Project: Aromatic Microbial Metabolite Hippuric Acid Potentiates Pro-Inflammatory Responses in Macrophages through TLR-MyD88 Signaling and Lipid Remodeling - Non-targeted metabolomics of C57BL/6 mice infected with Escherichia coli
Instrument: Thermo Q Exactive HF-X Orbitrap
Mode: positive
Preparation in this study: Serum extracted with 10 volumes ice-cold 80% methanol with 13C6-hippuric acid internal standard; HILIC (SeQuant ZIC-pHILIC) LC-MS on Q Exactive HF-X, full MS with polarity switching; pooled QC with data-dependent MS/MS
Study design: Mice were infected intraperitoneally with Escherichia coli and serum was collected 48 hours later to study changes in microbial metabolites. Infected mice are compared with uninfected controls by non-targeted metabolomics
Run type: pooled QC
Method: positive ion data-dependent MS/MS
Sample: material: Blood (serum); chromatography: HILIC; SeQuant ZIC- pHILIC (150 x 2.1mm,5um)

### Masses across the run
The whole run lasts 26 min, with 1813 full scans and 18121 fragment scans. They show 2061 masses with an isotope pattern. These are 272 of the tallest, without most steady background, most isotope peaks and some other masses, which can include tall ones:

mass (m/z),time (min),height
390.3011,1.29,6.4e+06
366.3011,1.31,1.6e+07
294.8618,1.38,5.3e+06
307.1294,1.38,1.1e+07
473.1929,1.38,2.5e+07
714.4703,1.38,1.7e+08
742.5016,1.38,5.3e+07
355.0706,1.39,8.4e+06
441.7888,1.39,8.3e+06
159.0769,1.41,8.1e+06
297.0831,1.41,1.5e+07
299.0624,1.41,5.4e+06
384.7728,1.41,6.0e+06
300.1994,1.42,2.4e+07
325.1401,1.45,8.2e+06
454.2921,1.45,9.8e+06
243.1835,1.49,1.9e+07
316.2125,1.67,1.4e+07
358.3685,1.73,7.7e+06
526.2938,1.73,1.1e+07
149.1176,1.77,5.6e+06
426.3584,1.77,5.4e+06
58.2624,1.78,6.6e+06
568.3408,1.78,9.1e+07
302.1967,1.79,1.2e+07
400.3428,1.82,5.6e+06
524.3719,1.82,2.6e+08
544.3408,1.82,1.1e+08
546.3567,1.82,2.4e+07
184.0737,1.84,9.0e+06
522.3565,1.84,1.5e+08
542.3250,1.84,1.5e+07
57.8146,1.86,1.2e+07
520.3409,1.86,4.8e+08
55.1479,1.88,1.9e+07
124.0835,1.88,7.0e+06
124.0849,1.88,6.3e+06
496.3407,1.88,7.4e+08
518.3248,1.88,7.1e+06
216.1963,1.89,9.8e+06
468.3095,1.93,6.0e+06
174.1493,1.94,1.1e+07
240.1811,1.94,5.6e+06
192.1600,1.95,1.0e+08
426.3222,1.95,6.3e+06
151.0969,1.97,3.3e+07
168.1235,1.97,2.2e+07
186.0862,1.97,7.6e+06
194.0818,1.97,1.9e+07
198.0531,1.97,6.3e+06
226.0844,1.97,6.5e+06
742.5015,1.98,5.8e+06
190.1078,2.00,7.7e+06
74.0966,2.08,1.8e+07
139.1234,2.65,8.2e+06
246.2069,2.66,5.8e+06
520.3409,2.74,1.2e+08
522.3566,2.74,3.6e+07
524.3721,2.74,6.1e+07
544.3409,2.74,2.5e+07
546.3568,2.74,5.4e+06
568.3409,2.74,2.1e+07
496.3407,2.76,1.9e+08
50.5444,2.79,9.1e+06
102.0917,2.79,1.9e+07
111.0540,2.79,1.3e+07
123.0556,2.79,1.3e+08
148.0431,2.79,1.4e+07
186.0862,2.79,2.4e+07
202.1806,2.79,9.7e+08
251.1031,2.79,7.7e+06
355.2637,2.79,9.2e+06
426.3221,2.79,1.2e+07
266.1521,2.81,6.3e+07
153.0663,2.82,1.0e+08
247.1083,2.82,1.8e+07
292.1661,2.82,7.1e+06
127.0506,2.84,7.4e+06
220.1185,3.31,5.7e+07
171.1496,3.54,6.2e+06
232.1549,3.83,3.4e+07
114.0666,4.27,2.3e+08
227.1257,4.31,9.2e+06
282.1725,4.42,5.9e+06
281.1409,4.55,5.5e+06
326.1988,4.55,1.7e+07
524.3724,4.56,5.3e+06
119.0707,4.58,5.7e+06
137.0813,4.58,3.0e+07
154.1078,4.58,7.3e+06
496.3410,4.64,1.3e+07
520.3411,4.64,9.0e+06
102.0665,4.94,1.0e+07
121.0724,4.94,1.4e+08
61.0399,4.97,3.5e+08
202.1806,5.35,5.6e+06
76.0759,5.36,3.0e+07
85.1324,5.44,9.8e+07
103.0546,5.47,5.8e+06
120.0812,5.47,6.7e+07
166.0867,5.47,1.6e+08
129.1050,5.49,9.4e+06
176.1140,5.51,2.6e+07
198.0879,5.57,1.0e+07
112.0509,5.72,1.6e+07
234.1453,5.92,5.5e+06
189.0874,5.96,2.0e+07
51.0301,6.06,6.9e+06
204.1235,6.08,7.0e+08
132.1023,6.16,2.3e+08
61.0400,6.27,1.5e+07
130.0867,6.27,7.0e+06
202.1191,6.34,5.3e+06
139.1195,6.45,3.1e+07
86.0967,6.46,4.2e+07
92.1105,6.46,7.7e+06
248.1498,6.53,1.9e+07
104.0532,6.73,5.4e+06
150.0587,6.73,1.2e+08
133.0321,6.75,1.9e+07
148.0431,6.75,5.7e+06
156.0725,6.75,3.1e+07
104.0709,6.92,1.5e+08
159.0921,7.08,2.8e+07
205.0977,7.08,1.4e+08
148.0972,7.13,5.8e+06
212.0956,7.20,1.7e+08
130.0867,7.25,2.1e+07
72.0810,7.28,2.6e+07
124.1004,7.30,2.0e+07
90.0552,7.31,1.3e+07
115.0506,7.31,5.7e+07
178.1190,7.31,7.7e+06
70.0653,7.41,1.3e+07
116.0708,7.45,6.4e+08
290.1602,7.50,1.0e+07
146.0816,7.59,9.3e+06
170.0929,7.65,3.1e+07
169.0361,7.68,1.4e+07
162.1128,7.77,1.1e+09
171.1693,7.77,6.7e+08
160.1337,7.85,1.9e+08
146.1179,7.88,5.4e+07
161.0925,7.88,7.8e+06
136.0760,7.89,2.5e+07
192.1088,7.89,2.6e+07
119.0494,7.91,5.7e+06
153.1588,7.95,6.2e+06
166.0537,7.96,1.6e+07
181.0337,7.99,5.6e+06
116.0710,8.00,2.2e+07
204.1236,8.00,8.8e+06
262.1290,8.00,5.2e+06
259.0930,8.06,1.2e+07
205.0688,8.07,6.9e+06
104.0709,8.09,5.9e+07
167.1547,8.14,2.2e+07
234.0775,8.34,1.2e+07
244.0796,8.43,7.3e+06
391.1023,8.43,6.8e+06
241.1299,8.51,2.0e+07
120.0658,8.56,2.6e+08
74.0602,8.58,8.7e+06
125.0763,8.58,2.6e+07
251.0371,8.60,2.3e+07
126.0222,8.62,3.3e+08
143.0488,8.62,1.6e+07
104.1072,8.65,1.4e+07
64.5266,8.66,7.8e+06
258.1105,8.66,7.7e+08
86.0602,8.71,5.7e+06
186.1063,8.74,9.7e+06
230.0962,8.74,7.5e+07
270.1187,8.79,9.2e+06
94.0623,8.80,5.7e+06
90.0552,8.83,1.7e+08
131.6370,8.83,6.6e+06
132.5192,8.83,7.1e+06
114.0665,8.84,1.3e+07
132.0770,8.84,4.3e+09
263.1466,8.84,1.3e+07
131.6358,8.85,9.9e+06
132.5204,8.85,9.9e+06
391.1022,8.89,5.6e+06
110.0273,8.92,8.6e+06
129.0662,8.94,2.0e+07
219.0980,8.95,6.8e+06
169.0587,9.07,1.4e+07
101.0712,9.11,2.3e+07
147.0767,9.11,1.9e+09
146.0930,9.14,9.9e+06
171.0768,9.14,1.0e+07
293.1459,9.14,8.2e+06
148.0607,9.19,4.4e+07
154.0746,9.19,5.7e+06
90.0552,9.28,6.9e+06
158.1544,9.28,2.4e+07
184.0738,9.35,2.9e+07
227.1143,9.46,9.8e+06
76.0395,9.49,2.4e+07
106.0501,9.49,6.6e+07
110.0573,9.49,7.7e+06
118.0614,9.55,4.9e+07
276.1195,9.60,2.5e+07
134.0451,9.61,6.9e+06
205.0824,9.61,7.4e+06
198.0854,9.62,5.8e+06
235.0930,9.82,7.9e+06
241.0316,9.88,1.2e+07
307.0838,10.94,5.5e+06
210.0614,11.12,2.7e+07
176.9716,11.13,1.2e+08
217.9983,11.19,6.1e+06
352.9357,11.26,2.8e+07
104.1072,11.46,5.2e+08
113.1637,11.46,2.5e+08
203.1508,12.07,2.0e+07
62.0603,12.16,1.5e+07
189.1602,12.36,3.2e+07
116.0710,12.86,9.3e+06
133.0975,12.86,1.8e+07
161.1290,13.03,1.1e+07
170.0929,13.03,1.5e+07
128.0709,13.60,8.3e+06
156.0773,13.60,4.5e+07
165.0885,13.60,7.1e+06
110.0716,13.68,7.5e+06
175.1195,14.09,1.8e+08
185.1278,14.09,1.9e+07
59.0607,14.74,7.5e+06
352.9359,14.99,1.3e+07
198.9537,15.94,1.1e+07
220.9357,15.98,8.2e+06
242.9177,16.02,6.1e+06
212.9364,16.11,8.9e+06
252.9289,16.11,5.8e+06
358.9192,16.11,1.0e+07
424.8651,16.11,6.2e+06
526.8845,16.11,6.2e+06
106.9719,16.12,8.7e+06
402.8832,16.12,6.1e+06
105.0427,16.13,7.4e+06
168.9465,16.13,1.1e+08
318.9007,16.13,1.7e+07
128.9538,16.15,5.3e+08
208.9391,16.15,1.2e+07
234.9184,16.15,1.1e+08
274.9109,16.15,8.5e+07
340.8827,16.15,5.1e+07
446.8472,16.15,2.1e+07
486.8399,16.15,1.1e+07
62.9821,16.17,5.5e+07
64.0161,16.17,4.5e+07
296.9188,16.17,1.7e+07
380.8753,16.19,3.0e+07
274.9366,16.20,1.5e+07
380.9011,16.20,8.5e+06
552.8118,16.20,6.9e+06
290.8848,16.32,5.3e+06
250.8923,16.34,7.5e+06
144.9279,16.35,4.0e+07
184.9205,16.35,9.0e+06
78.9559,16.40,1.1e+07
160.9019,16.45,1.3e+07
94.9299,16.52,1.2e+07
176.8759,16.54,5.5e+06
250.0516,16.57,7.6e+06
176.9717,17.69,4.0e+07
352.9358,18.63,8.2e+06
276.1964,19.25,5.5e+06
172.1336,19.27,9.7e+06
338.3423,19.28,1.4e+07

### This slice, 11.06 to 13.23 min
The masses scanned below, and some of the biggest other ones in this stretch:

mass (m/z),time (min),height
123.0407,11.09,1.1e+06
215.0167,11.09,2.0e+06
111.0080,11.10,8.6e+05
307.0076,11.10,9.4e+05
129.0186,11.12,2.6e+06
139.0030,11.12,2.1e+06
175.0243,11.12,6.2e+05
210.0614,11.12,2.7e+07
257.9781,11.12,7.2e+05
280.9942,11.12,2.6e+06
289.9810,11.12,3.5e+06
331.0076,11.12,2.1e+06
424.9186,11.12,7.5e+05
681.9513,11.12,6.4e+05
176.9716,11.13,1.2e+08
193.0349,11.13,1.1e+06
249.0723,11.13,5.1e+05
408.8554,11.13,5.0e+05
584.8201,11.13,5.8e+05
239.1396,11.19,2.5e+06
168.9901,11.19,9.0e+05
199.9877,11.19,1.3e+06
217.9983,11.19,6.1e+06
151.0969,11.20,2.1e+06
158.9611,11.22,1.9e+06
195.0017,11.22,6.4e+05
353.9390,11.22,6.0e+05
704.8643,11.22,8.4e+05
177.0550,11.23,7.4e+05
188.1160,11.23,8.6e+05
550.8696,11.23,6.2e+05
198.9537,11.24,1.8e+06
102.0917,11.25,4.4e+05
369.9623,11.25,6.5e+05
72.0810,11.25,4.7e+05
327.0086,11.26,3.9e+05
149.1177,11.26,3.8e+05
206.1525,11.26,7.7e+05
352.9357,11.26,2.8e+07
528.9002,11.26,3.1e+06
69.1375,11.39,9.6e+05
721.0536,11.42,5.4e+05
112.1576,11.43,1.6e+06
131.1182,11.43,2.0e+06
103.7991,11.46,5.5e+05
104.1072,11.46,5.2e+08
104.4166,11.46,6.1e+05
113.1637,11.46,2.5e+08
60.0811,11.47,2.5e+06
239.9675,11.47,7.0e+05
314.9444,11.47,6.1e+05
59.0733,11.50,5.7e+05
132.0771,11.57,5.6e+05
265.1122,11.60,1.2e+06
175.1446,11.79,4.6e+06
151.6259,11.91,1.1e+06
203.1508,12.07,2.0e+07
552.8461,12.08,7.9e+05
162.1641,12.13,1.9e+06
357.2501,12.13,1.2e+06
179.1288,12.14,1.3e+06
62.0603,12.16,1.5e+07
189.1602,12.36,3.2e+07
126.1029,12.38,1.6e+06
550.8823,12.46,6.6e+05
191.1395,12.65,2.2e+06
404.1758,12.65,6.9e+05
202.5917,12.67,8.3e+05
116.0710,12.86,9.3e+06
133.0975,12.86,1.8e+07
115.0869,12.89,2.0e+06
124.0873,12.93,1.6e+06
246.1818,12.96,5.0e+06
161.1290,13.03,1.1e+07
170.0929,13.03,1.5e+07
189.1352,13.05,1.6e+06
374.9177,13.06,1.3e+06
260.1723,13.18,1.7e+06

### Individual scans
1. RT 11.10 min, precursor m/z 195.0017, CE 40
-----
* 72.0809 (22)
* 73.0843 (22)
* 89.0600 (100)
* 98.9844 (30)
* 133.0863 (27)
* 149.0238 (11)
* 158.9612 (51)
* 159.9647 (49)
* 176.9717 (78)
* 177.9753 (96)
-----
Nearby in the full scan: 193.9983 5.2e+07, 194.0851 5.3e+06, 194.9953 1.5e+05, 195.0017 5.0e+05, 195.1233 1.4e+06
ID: Composition CH10NO6P2+; not identified further. The selected precursor is its M+1 isotope peak. The spectrum may be mixed.

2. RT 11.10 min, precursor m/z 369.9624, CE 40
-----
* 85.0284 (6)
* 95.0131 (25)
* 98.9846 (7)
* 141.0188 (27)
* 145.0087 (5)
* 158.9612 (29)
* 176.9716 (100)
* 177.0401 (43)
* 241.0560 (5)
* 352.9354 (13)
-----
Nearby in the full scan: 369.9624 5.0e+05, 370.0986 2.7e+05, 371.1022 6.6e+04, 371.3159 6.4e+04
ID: Likely inorganic or metal-containing ion.

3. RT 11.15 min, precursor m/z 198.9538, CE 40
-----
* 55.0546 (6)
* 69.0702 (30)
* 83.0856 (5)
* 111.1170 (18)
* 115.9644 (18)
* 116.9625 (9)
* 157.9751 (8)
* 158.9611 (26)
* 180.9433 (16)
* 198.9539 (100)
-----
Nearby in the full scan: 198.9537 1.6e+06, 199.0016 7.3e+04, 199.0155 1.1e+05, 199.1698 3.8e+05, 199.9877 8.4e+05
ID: Composition CH6NaO6P2+; not identified further.

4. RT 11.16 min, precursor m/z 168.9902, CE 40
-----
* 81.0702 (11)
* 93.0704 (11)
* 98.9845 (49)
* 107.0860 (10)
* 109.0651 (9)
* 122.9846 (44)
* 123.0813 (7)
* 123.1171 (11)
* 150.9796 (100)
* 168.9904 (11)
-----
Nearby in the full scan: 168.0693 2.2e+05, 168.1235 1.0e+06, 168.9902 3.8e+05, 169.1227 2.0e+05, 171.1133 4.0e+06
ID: Composition C3H6O6P+; not identified further. Another ion of the same compound would help confirm this.
Peaks: m/z 98.9845 H4O4P+ | m/z 122.9846 C2H4O4P+ | m/z 150.9796 C3H4O5P+ | m/z 168.9904 C3H6O6P+ (precursor)

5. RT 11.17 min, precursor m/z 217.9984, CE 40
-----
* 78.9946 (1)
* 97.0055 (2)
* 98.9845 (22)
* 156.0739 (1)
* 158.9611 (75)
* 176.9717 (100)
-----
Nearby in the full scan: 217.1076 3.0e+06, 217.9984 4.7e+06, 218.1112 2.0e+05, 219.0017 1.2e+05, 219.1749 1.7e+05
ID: Tentative composition C3H10NO6P2+.
Peaks: m/z 158.9611 CH5O5P2+ | m/z 176.9717 CH7O6P2+

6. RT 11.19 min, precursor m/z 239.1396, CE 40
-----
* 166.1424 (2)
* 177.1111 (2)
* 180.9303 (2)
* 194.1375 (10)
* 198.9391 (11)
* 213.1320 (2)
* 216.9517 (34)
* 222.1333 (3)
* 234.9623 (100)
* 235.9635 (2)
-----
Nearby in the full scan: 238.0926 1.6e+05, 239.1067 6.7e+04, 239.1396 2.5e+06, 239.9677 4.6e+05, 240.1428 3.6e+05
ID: Composition C12H19N2O3+; not identified further. Another ion of the same compound would help confirm this. Some main peaks are unassigned, so the spectrum may be mixed.

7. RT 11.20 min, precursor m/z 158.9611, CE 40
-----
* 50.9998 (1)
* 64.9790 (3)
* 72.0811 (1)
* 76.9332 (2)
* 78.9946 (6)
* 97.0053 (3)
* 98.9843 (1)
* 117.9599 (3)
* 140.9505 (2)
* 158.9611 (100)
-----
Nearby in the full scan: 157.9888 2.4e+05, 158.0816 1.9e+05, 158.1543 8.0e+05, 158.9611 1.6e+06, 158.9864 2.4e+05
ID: Elutes with scan 5, which has this ion among its fragments, so it may be a piece formed before the scan. Without that clue: Composition CH5O5P2+; not identified further. Another ion of the same compound would help confirm this.
Peaks: m/z 140.9505 CH3O4P2+ | m/z 158.9611 CH5O5P2+ (precursor)

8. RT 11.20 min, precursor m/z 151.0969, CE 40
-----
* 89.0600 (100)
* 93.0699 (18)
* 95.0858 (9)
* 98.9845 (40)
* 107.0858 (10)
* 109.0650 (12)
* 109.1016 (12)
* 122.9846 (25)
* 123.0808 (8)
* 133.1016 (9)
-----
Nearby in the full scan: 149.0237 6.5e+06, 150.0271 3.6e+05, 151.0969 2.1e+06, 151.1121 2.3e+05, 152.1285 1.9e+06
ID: Tentatively Triethylene glycol, OCCOCCOCCO or a related isomer (C6H14O4, [M+H]+).

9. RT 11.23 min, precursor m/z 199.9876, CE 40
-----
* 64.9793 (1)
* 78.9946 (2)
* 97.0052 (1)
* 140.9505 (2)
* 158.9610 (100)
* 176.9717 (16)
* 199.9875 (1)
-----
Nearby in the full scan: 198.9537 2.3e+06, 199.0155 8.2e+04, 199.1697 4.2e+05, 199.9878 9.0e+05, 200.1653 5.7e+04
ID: Tentative composition C3H8NO5P2+.
Peaks: m/z 158.9610 CH5O5P2+ | m/z 199.9875 C3H8NO5P2+ (precursor)

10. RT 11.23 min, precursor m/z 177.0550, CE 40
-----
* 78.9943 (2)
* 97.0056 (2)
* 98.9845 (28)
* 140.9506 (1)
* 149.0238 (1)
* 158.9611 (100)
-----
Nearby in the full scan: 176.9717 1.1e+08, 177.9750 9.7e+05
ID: Probably not a sample metabolite as such: calcium adduct ion, CaC4H13N2O3+. The spectrum may be mixed.

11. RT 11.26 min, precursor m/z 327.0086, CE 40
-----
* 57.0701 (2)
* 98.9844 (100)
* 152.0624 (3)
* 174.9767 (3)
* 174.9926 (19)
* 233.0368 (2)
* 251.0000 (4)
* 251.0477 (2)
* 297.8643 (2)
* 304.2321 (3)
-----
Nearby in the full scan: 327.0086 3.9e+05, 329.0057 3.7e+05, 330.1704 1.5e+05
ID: Tentative composition C9H19Cl3O4P+.

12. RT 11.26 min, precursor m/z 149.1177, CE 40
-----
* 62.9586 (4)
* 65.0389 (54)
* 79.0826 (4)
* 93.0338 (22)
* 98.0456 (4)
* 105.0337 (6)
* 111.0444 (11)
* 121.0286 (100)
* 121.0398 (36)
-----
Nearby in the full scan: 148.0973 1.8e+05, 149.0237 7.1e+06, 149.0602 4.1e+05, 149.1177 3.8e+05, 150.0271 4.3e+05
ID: Tentative composition C7H17O3+. The spectrum may be mixed.

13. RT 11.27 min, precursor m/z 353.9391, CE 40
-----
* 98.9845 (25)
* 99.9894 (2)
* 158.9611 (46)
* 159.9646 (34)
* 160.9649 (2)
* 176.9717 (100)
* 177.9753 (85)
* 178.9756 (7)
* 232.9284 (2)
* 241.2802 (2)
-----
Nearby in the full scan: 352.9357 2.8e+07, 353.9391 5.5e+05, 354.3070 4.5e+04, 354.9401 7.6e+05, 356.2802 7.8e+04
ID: Likely inorganic or metal-containing ion.

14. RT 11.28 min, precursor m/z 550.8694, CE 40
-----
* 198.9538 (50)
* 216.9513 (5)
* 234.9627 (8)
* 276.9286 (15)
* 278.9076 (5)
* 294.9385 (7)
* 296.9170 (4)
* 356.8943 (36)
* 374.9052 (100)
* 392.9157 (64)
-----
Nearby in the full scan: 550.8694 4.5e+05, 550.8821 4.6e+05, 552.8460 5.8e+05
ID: Likely inorganic or metal-containing ion. The spectrum may be mixed.

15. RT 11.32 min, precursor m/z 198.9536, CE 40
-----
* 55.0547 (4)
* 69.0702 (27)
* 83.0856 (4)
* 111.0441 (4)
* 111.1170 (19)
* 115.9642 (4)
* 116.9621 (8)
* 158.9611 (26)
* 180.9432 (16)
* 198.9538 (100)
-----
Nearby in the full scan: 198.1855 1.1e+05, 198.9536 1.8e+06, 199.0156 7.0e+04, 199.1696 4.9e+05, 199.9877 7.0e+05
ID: Composition CH6NaO6P2+; not identified further.

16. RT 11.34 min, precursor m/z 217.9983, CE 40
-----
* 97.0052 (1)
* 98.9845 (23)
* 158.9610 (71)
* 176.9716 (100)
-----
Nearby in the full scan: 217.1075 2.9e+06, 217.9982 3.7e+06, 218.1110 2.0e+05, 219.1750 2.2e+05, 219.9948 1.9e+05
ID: Tentative composition C3H10NO6P2+. Class: Organic phosphonic acids and derivatives.
Peaks: m/z 158.9610 CH5O5P2+ | m/z 176.9716 CH7O6P2+

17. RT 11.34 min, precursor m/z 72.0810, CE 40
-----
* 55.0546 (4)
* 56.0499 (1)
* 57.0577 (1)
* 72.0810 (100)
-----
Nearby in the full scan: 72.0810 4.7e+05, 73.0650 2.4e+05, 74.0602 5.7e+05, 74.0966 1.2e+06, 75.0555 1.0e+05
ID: Ion C4H10N+, likely [M+H]+ of C4H9N; structure open.
Peaks: m/z 55.0546 C4H7+ | m/z 56.0499 C3H6N+ | m/z 72.0810 C4H10N+ (precursor)

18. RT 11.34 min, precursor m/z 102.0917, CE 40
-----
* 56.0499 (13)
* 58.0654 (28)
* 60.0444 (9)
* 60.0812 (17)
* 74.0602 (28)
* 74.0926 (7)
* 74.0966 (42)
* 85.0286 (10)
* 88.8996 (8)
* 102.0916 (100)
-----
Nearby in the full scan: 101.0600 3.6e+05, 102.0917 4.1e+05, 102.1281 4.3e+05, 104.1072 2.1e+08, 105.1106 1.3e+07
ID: Composition C5H12NO+; not identified further. Class: Carboxylic acids and derivatives.
Peaks: m/z 56.0499 C3H6N+ | m/z 58.0654 C3H8N+ | m/z 60.0444 C2H6NO+ | m/z 60.0812 C3H10N+ | m/z 74.0602 C3H8NO+ | m/z 74.0966 C4H12N+ | m/z 102.0916 C5H12NO+ (precursor)

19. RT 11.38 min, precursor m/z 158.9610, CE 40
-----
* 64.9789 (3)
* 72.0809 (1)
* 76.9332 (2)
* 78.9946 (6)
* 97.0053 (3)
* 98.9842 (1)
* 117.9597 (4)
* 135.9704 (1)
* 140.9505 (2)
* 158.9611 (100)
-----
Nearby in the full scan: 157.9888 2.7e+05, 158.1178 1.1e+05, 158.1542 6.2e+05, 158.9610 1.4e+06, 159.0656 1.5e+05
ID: This mass peaks at the same time as that of scan 5, whose fragments include this mass, so it may be a piece broken off in the ion source. Going by this scan only: Composition CH5O5P2+; not identified further. Another ion of the same compound would help confirm this.
Peaks: m/z 140.9505 CH3O4P2+ | m/z 158.9611 CH5O5P2+ (precursor)

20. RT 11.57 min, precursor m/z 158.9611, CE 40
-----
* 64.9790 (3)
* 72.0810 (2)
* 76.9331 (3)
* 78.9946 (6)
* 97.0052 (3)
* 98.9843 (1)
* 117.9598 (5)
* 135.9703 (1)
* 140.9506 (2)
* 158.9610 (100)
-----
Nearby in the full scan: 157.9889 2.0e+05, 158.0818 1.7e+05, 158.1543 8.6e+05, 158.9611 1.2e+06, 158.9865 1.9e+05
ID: This mass peaks at the same time as that of scan 5, which has this ion among its fragments, so it may be a piece broken off in the ion source. Without that clue: Losses from the precursor: H2O to 140.9506, HPO3 to 78.9946. No confident formula. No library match.

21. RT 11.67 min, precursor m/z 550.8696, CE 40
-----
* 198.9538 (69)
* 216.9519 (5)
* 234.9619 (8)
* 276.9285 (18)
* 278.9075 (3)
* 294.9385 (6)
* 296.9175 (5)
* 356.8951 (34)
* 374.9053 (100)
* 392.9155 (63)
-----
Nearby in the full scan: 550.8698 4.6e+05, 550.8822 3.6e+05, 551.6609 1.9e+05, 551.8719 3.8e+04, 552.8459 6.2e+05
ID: Likely inorganic or metal-containing ion.

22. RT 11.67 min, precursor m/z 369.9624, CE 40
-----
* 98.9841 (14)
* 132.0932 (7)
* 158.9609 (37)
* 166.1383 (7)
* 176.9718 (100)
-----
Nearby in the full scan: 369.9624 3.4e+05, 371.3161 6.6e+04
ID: Likely inorganic or metal-containing ion.

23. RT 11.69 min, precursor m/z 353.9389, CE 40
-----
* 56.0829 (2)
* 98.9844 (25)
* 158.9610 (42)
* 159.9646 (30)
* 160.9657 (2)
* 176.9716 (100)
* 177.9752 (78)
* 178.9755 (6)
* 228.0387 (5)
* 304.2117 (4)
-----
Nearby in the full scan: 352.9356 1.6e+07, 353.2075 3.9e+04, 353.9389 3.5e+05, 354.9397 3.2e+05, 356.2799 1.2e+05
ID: Likely inorganic or metal-containing ion.

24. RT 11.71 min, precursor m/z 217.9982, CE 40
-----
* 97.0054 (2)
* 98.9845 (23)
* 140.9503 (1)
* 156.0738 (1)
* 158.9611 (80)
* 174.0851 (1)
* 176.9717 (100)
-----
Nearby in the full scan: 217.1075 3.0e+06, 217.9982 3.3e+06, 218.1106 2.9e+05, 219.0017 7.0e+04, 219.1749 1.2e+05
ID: Tentative composition C3H10NO6P2+.
Peaks: m/z 158.9611 CH5O5P2+ | m/z 176.9717 CH7O6P2+

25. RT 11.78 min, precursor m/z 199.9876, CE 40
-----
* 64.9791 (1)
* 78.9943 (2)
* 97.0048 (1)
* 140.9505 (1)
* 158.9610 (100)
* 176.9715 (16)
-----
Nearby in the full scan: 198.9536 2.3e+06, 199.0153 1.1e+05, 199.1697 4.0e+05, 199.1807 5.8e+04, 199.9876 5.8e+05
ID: Tentative composition C3H8NO5P2+.
Peaks: m/z 158.9610 CH5O5P2+

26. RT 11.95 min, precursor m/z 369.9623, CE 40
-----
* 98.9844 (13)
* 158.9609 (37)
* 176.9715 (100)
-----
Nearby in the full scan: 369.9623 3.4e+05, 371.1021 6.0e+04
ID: Likely inorganic or metal-containing ion.

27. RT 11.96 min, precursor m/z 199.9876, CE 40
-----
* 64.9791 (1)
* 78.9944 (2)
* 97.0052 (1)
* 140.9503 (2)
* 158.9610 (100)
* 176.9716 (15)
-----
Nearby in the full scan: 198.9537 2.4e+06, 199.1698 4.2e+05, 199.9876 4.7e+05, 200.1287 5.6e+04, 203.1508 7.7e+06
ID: Tentative composition C3H8NO5P2+.
Peaks: m/z 158.9610 CH5O5P2+

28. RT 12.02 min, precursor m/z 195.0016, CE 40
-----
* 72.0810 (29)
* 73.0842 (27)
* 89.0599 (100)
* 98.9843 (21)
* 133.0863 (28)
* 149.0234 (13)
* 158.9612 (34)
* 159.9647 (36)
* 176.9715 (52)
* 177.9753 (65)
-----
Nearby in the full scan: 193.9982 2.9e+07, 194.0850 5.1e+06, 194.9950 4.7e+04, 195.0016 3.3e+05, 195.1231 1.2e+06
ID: Composition CH10NO6P2+; not identified further. The selected precursor is its M+1 isotope peak. The spectrum may be mixed.

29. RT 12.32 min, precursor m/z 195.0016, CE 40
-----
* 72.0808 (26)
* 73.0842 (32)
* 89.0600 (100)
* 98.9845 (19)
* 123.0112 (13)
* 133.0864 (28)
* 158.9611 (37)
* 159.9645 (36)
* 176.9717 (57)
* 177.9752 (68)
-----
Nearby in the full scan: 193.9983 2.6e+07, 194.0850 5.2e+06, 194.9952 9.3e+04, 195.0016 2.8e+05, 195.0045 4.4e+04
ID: Composition CH10NO6P2+; not identified further. The selected precursor is its M+1 isotope peak. The spectrum may be mixed.

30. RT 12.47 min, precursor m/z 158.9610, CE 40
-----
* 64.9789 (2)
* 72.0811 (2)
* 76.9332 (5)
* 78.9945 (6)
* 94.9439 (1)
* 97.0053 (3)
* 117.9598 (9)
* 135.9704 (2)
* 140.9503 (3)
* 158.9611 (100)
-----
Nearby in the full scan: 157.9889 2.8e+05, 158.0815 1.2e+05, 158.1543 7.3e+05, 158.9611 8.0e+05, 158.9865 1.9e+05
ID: This mass peaks at the same time as that of scan 5, which has this ion among its fragments, so it may be a piece formed before the scan. Going by this scan only: Tentative composition CH5O5P2+. May be an in-source fragment.

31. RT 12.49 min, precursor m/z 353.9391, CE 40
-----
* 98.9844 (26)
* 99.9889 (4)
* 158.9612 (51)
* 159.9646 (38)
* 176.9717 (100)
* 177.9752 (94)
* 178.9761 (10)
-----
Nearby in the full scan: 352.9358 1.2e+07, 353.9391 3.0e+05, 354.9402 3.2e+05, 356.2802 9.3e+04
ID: Likely inorganic or metal-containing ion.

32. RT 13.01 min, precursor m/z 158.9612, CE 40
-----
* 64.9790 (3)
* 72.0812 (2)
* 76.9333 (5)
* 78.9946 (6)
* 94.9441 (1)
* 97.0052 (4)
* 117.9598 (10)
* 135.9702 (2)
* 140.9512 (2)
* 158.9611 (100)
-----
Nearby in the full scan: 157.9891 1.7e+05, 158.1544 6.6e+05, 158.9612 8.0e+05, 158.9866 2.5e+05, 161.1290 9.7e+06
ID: This mass peaks at the same time as that of scan 5, whose fragments include this mass, so it may be a piece formed before the scan. From this scan alone: Composition CH5O5P2+; not identified further. Another ion of the same compound would help confirm this.

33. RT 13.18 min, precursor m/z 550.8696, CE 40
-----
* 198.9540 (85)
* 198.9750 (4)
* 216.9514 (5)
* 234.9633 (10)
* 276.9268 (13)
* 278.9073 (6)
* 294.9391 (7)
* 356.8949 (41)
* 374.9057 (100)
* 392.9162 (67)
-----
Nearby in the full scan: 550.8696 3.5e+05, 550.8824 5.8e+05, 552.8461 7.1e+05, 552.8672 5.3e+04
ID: Likely inorganic or metal-containing ion. The spectrum may be mixed.

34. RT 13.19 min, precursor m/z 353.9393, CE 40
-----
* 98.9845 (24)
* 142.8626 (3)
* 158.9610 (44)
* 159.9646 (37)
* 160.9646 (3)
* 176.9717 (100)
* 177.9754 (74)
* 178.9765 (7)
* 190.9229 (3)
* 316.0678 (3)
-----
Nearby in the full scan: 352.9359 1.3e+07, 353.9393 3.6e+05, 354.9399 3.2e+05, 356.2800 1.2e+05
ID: Likely inorganic or metal-containing ion.

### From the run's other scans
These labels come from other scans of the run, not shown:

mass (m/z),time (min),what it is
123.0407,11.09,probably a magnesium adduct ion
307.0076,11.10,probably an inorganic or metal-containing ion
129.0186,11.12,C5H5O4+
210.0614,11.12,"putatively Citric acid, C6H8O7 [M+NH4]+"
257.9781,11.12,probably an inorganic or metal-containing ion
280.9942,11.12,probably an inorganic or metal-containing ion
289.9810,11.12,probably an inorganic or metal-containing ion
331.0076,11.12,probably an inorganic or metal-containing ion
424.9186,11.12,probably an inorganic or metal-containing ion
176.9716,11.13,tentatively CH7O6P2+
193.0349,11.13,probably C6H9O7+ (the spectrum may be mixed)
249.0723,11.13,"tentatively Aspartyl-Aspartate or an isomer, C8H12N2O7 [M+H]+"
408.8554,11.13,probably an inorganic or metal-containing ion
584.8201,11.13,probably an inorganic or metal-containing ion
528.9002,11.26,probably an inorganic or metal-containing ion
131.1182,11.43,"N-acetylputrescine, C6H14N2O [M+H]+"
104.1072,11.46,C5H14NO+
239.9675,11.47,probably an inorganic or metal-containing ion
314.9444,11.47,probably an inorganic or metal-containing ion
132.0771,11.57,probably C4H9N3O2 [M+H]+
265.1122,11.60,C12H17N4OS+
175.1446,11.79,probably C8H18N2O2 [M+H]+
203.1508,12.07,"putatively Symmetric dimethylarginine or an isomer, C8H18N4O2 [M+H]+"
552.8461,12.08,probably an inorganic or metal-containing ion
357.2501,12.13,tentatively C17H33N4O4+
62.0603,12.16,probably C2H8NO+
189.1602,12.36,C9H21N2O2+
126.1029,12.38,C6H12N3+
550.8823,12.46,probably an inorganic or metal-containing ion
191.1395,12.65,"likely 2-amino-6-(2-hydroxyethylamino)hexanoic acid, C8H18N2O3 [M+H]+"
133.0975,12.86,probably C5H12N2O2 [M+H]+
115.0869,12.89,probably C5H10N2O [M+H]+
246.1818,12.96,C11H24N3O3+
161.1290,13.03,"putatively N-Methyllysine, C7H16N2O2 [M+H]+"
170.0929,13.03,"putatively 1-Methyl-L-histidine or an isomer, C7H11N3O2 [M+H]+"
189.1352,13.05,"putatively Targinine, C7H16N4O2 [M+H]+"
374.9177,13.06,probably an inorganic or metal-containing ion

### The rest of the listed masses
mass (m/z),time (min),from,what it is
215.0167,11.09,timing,probably [M+Na]+ of the molecule that gives 210.0614 (putatively Citric acid)
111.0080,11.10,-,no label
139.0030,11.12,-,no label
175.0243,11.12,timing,probably [M+H-H2O]+ of the molecule that gives 210.0614 (putatively Citric acid)
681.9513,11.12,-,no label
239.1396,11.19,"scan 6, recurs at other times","probably C12H19N2O3+ (the spectrum may be mixed) (perhaps background, or a peak's tail)"
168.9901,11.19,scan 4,probably C3H6O6P+
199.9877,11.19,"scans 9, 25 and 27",tentatively C3H8NO5P2+
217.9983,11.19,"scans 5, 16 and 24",tentatively C3H10NO6P2+
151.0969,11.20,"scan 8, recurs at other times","tentatively Triethylene glycol or an isomer, C6H14O4 [M+H]+, usually a lab contaminant (perhaps background, or a peak's tail)"
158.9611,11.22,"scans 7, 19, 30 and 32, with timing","CH5O5P2+, probably an in-source fragment of the molecule that gives 217.9983 (tentatively C3H10NO6P2+)"
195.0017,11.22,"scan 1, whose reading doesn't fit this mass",no label
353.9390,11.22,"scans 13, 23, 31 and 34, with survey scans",probably an isotope peak of 352.9357
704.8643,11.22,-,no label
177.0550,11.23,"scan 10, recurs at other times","probably a calcium adduct ion (perhaps background, or a peak's tail)"
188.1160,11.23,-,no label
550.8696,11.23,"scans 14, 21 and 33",probably an inorganic or metal-containing ion
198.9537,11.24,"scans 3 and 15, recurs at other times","probably CH6NaO6P2+ (perhaps background, or a peak's tail)"
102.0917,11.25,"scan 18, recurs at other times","C5H12NO+ (perhaps background, or a peak's tail)"
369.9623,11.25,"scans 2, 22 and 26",probably an inorganic or metal-containing ion
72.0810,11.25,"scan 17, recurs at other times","probably C4H9N [M+H]+ (perhaps background, or a peak's tail)"
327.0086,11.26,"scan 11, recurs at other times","tentatively C9H19Cl3O4P+ (perhaps background, or a peak's tail)"
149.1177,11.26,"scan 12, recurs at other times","tentatively C7H17O3+ (the spectrum may be mixed) (perhaps background, or a peak's tail)"
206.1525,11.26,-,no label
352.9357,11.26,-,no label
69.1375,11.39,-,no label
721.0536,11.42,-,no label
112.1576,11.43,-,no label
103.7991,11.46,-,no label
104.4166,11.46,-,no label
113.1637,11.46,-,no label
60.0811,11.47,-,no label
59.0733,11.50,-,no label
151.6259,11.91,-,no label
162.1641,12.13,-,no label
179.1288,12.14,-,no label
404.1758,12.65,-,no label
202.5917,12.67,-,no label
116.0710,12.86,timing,probably [M+H-NH3]+ of the molecule that gives 133.0975 (C5H12N2O2)
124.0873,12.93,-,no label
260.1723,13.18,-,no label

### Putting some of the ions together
- At 11.12 min, 3 masses probably come from one molecule, putatively Citric acid (C6H8O7): 210.0614 [M+NH4]+, 215.0167 [M+Na]+ and 175.0243 [M+H-H2O]+.
- At 12.86 min, 2 masses probably come from one molecule, C5H12N2O2: 133.0975 [M+H]+ and 116.0710 [M+H-NH3]+.